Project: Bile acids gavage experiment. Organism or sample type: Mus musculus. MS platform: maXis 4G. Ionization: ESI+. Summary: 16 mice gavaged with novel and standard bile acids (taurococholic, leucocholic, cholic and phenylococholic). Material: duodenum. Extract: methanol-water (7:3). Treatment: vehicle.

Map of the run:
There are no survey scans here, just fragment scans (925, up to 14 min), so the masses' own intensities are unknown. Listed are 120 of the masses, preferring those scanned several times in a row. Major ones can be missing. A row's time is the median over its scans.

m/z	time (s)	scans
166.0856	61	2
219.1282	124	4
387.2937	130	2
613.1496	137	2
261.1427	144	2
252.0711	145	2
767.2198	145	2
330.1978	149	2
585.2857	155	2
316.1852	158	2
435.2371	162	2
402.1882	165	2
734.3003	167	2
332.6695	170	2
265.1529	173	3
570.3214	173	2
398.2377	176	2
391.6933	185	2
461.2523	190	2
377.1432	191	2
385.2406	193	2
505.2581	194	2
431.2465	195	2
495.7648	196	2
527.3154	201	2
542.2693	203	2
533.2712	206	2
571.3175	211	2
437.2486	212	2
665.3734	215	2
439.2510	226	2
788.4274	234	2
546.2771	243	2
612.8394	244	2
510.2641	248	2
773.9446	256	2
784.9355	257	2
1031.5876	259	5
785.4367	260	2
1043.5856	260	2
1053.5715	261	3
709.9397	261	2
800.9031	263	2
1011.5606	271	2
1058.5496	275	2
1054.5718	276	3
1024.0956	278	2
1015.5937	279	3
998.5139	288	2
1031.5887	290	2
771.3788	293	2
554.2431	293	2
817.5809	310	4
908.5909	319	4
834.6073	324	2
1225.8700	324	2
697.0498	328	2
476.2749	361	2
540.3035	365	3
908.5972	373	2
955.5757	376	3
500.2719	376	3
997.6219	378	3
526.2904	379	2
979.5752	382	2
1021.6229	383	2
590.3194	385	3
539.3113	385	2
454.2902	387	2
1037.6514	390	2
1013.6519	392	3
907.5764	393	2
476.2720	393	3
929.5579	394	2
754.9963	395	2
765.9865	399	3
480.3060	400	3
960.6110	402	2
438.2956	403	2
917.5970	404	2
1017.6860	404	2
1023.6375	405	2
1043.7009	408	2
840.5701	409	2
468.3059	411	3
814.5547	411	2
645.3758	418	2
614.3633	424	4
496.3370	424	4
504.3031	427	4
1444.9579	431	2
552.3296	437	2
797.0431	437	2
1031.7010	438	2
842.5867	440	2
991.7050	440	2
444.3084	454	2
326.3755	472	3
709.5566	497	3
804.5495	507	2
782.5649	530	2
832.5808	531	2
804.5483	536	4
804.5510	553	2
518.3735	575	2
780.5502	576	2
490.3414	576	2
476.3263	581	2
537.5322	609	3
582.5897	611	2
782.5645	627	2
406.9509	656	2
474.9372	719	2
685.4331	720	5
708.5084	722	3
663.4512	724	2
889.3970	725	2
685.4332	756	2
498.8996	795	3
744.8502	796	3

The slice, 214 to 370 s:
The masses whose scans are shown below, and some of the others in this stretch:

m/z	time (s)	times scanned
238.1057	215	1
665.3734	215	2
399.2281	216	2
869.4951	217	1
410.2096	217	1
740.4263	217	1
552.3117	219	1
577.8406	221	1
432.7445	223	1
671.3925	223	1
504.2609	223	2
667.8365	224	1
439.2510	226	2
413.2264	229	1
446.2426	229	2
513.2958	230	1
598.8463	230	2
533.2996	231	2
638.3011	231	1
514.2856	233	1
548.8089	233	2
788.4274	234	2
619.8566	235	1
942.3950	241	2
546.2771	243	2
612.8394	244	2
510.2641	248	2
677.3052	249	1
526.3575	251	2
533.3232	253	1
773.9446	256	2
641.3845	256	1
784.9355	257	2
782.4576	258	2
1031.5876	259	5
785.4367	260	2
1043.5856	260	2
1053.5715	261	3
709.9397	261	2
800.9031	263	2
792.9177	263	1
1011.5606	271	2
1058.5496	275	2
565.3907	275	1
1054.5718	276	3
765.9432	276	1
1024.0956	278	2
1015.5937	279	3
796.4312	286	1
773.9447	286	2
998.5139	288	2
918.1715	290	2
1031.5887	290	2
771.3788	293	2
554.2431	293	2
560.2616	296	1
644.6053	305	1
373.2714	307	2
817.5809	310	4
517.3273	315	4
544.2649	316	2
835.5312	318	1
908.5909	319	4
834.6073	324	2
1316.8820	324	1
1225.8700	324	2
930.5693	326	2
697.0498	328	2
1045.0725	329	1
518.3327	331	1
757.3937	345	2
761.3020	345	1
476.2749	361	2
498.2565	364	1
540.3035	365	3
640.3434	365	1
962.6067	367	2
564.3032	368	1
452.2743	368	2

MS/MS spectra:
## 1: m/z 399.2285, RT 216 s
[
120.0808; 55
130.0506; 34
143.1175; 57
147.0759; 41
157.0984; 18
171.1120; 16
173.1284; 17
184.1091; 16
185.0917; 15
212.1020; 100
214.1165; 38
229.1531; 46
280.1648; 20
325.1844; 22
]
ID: Fragments with one fitting formula: 147.0759 C5H11N2O3+, 130.0506 C5H8NO3+, 120.0808 C8H10N+. No formula scored well. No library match.

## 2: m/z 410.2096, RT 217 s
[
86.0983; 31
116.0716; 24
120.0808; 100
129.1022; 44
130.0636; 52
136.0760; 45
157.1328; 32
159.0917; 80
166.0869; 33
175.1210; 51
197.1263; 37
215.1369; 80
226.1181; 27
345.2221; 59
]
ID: Fragments with one fitting formula: 166.0869 C9H12NO2+, 159.0917 C10H11N2+, 136.0760 C8H10NO+, 129.1022 C6H13N2O+, 120.0808 C8H10N+. No formula scored well. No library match.

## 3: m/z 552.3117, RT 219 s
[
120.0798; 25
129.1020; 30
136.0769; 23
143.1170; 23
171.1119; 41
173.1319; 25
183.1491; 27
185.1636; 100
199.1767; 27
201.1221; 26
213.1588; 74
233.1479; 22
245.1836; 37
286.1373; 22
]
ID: Fragments with one fitting formula: 173.1319 C13H17+. No formula scored well. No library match.

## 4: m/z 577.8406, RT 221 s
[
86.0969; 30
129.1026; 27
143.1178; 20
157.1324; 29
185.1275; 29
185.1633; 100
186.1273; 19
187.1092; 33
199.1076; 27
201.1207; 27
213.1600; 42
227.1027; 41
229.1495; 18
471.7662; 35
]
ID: Fragments with one fitting formula: 129.1026 C6H13N2O+, 86.0969 C5H12N+. No formula scored well. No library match.

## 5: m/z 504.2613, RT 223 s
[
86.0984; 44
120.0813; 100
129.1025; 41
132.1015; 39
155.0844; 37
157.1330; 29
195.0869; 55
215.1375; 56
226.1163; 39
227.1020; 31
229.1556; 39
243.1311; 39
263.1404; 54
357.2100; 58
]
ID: Fragments with one fitting formula: 129.1025 C6H13N2O+, 120.0813 C8H10N+. No formula scored well. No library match.

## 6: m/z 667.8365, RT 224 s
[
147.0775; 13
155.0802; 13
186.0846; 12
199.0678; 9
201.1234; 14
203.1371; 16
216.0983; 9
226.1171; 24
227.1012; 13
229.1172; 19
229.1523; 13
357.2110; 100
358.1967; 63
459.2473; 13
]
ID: No formula scored well. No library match.

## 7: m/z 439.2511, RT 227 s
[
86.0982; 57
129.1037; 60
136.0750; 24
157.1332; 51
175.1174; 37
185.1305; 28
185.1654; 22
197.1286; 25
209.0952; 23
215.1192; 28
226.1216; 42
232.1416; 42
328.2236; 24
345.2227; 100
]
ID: No formula scored well. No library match.

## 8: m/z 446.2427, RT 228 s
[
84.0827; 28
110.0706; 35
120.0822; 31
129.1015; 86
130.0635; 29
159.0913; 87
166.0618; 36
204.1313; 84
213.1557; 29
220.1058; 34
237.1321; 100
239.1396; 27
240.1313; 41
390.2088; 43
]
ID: Fragments with one fitting formula: 159.0913 C10H11N2+, 110.0706 C5H8N3+. No formula scored well. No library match.

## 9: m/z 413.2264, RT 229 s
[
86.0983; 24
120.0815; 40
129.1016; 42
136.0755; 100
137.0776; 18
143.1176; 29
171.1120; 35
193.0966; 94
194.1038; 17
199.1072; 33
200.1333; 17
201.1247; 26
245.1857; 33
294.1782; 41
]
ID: Fragments with one fitting formula: 120.0815 C8H10N+. No formula scored well. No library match.

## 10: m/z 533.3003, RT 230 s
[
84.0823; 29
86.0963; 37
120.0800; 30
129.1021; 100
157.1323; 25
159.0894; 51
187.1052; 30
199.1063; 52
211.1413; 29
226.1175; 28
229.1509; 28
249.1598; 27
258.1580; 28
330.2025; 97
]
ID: Fragments with one fitting formula: 86.0963 C5H12N+. No formula scored well. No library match.

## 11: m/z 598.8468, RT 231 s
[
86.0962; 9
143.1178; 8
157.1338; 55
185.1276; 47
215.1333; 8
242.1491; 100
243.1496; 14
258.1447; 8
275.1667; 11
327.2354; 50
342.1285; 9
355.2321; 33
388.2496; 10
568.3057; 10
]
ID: Fragments with one fitting formula: 157.1338 C8H17N2O+, 86.0962 C5H12N+. No formula scored well. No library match.

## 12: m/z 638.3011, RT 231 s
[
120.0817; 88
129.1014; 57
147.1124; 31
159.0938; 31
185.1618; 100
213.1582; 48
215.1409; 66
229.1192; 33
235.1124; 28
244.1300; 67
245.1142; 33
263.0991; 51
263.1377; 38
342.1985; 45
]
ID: Fragments with one fitting formula: 147.1124 C6H15N2O2+. No formula scored well. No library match.

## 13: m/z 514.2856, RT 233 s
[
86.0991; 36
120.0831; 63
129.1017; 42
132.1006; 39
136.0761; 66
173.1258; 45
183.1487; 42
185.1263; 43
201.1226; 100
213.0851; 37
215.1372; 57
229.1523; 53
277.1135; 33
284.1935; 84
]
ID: Fragments with one fitting formula: 136.0761 C8H10NO+. No formula scored well. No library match.

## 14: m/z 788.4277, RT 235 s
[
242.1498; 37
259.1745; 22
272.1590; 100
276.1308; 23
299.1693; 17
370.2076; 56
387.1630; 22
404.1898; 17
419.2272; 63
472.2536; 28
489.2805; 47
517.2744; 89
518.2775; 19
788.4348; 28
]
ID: Ion formula probably C37H58N9O10+. Confidence 0.53.
Peak formulas, by exact mass:
788.4348 C37H58N9O10+ (precursor)
387.1630 C14H23N6O7+
299.1693 C12H27O8+
242.1498 C11H20N3O3+

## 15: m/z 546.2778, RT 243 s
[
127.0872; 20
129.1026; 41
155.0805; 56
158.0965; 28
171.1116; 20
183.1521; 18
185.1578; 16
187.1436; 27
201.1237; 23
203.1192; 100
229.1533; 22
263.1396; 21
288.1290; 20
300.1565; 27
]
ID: Fragments with one fitting formula: 158.0965 C11H12N+, 129.1026 C6H13N2O+, 127.0872 C6H11N2O+. No formula scored well. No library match.

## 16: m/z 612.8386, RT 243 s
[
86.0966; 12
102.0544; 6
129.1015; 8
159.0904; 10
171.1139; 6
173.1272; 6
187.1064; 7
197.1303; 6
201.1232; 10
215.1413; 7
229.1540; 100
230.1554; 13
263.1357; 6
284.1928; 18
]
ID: Fragments with one fitting formula: 102.0544 C4H8NO2+, 86.0966 C5H12N+. No formula scored well. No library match.

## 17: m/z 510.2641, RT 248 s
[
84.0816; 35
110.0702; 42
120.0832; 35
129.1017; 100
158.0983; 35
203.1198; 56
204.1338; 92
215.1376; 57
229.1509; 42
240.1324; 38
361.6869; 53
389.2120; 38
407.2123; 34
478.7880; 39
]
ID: Fragments with one fitting formula: 84.0816 C5H10N+. No formula scored well. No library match.

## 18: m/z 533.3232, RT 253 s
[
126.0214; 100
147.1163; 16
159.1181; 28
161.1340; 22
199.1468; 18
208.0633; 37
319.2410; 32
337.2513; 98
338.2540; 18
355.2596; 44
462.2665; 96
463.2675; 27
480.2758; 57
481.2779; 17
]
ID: Ion formula C26H49N2O7S+; adduct and structure open. Confidence 1.00. Likely class: Steroids and steroid derivatives.
Peak formulas, by exact mass:
480.2758 C26H42NO5S+ (2 H2O + NH3 lost)
462.2665 C26H40NO4S+
355.2596 C19H35N2O4+
147.1163 C11H15+

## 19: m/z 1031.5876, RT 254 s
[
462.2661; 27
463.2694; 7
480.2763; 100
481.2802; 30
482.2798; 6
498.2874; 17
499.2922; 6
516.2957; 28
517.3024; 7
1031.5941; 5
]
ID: Ion formula C52H91N2O14S2+; adduct and structure open. Confidence 1.00.

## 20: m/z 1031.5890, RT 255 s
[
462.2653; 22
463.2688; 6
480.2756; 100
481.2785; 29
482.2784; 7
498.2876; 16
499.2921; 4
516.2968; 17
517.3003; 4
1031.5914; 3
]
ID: Ion formula C52H91N2O14S2+; adduct and structure open. Confidence 1.00. Likely class: Steroids and steroid derivatives.

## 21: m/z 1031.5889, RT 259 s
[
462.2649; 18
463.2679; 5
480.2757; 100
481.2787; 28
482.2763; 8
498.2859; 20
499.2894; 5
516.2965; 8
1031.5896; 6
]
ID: Ion formula C52H91N2O14S2+; adduct and structure open. Confidence 1.00. Likely class: Steroids and steroid derivatives.
Peak formulas, by exact mass:
1031.5896 C52H91N2O14S2+ (precursor)
462.2649 C29H36NO4+

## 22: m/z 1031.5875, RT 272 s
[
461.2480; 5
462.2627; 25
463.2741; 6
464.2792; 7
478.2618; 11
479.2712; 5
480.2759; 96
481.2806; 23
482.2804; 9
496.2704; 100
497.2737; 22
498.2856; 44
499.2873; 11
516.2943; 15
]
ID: Ion formula C52H91N2O14S2+; adduct and structure open. Confidence 1.00.
Peak formulas, by exact mass:
464.2792 C29H38NO4+
462.2627 C29H36NO4+

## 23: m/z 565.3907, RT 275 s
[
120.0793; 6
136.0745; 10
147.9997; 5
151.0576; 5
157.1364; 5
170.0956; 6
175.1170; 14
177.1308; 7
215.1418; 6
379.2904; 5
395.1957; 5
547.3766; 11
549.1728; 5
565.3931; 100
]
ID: Ion formula C30H53N4O6+; adduct and structure open. This scan alone may not settle the call.

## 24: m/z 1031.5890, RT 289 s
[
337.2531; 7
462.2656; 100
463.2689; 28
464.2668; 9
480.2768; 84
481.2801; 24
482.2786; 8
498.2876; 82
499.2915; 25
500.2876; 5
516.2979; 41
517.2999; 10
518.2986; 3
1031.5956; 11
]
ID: Ion formula C52H91N2O14S2+; adduct and structure open. Confidence 1.00. Likely class: Steroids and steroid derivatives.

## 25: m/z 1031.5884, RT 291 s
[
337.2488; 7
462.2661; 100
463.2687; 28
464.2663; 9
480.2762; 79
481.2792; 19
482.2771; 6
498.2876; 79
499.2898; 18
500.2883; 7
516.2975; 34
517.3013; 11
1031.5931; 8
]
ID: Ion formula C52H91N2O14S2+; adduct and structure open. Confidence 1.00.
Peak formulas, by exact mass:
1031.5931 C52H91N2O14S2+ (precursor)
337.2488 C19H33N2O3+

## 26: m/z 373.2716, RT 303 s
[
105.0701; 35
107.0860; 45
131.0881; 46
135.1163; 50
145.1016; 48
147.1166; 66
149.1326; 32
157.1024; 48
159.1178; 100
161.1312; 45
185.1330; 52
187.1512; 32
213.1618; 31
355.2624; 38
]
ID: Ion formula C24H37O3+; adduct and structure open. Confidence 1.00.
Peak formulas, by exact mass:
355.2624 C24H35O2+ (H2O lost)
185.1330 C14H17+
159.1178 C12H15+
149.1326 C11H17+
147.1166 C11H15+
145.1016 C11H13+
135.1163 C10H15+
107.0860 C8H11+
105.0701 C8H9+
Ranked candidates for C24H40O5 [M+H-2H2O]+:
1beta,3alpha,7alpha-Trihydroxy-5beta-cholan-24-oic Acid, CC(CCC(=O)O)C1CCC2C3C(O)CC4CC(O)CC(O)C4(C)C3CCC12C, p=0.07
cholic acid, CC(CCC(=O)O)C1CCC2C3C(O)CC4CC(O)CCC4(C)C3CC(O)C12C, p=0.05
not listed, p=0.88

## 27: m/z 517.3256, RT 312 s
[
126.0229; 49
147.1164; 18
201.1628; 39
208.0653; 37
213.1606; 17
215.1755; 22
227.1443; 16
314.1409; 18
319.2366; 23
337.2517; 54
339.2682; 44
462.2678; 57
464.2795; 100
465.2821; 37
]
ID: Ion formula probably C26H49N2O6S+.

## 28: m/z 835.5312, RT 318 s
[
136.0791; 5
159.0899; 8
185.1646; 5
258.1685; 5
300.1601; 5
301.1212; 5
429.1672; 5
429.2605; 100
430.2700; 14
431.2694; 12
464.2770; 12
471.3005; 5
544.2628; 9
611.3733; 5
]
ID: Ion formula probably C48H76NaO10+. Confidence 0.78.
Peak formulas, by exact mass:
429.2605 C24H38NaO5+

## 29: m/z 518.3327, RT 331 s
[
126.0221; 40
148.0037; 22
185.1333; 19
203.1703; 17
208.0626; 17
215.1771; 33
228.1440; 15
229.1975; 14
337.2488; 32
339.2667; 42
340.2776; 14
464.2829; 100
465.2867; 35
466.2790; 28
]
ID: No formula scored well. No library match.

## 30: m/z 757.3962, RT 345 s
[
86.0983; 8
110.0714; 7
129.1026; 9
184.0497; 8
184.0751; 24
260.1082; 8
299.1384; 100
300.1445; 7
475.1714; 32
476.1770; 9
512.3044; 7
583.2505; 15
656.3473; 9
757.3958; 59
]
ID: Fragments with one fitting formula: 129.1026 C6H13N2O+, 110.0714 C5H8N3+. No formula scored well. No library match.

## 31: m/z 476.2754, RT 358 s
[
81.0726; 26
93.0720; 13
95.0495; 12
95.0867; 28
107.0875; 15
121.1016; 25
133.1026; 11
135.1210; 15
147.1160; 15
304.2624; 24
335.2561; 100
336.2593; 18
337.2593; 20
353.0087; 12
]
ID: [M+H]+ of LPE 18:3, C23H42NO7P (rule-based lipid annotation).
Peak formulas, by exact mass:
304.2624 C20H34NO+
147.1160 C11H15+
121.1016 C9H13+
95.0495 C6H7O+

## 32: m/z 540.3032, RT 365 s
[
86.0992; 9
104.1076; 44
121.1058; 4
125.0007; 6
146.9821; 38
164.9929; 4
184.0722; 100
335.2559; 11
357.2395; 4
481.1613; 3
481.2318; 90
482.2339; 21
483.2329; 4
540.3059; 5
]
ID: Ion formula C26H48NNaO7P+; adduct and structure open. Confidence 0.99.
Peak formulas, by exact mass:
540.3059 C26H48NNaO7P+ (precursor)
481.2318 C23H39NaO7P+ (C3H9N lost)
335.2559 C19H36NaO3+
146.9821 C2H5NaO4P+
104.1076 C5H14NO+

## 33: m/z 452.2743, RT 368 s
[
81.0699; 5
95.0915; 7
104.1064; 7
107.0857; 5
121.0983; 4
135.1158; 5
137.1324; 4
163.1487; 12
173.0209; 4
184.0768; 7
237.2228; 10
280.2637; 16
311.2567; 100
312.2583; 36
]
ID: Ion formula C21H43NO7P+; adduct and structure open. Confidence 1.00.
Peak formulas, by exact mass:
311.2567 C19H35O3+
280.2637 C18H34NO+
163.1487 C12H19+
107.0857 C8H11+
104.1064 C5H14NO+
81.0699 C6H9+

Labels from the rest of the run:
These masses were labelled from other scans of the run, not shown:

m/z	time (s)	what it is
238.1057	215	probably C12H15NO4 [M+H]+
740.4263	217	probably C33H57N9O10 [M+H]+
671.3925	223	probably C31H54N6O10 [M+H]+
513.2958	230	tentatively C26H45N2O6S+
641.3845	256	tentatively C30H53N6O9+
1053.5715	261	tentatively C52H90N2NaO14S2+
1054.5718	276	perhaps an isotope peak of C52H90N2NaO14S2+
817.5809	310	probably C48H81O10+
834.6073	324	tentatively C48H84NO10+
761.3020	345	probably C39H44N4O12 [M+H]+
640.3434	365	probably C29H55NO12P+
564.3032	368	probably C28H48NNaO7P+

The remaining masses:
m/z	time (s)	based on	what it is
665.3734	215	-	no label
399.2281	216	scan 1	no label
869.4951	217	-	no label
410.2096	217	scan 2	no label
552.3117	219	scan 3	no label
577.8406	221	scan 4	no label
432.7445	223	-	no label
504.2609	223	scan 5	no label
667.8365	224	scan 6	no label
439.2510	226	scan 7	no label
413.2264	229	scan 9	no label
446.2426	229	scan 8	no label
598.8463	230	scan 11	no label
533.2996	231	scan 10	no label
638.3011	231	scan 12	no label
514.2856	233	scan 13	no label
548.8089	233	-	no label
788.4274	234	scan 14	tentatively C37H58N9O10+
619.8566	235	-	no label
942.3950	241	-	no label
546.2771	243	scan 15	no label
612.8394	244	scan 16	no label
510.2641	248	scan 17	no label
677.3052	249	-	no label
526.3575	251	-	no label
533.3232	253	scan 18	C26H49N2O7S+
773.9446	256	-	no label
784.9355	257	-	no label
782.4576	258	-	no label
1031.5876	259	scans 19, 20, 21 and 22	C52H91N2O14S2+
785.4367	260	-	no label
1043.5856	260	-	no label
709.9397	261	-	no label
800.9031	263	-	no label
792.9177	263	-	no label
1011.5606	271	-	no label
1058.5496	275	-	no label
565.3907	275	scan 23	probably C30H53N4O6+
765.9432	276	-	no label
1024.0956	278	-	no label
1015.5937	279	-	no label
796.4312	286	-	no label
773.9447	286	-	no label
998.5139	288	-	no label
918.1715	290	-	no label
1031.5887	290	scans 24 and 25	C52H91N2O14S2+
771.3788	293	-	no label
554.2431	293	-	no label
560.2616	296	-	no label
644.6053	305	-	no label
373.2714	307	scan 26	C24H37O3+
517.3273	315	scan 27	tentatively C26H49N2O6S+
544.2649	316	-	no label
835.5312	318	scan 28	tentatively C48H76NaO10+
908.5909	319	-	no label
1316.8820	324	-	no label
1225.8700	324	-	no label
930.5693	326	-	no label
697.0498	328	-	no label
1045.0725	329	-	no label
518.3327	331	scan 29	no label
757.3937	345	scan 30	no label
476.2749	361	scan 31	LPE 18:3, C23H42NO7P [M+H]+
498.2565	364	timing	probably [M+Na]+ of the molecule that gives 476.2749 (LPE 18:3)
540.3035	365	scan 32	C26H48NNaO7P+
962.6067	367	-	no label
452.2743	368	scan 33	C21H43NO7P+

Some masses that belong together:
- At 361 s, 2 masses probably come from one molecule, LPE 18:3 (C23H42NO7P): 476.2749 [M+H]+ and 498.2565 [M+Na]+.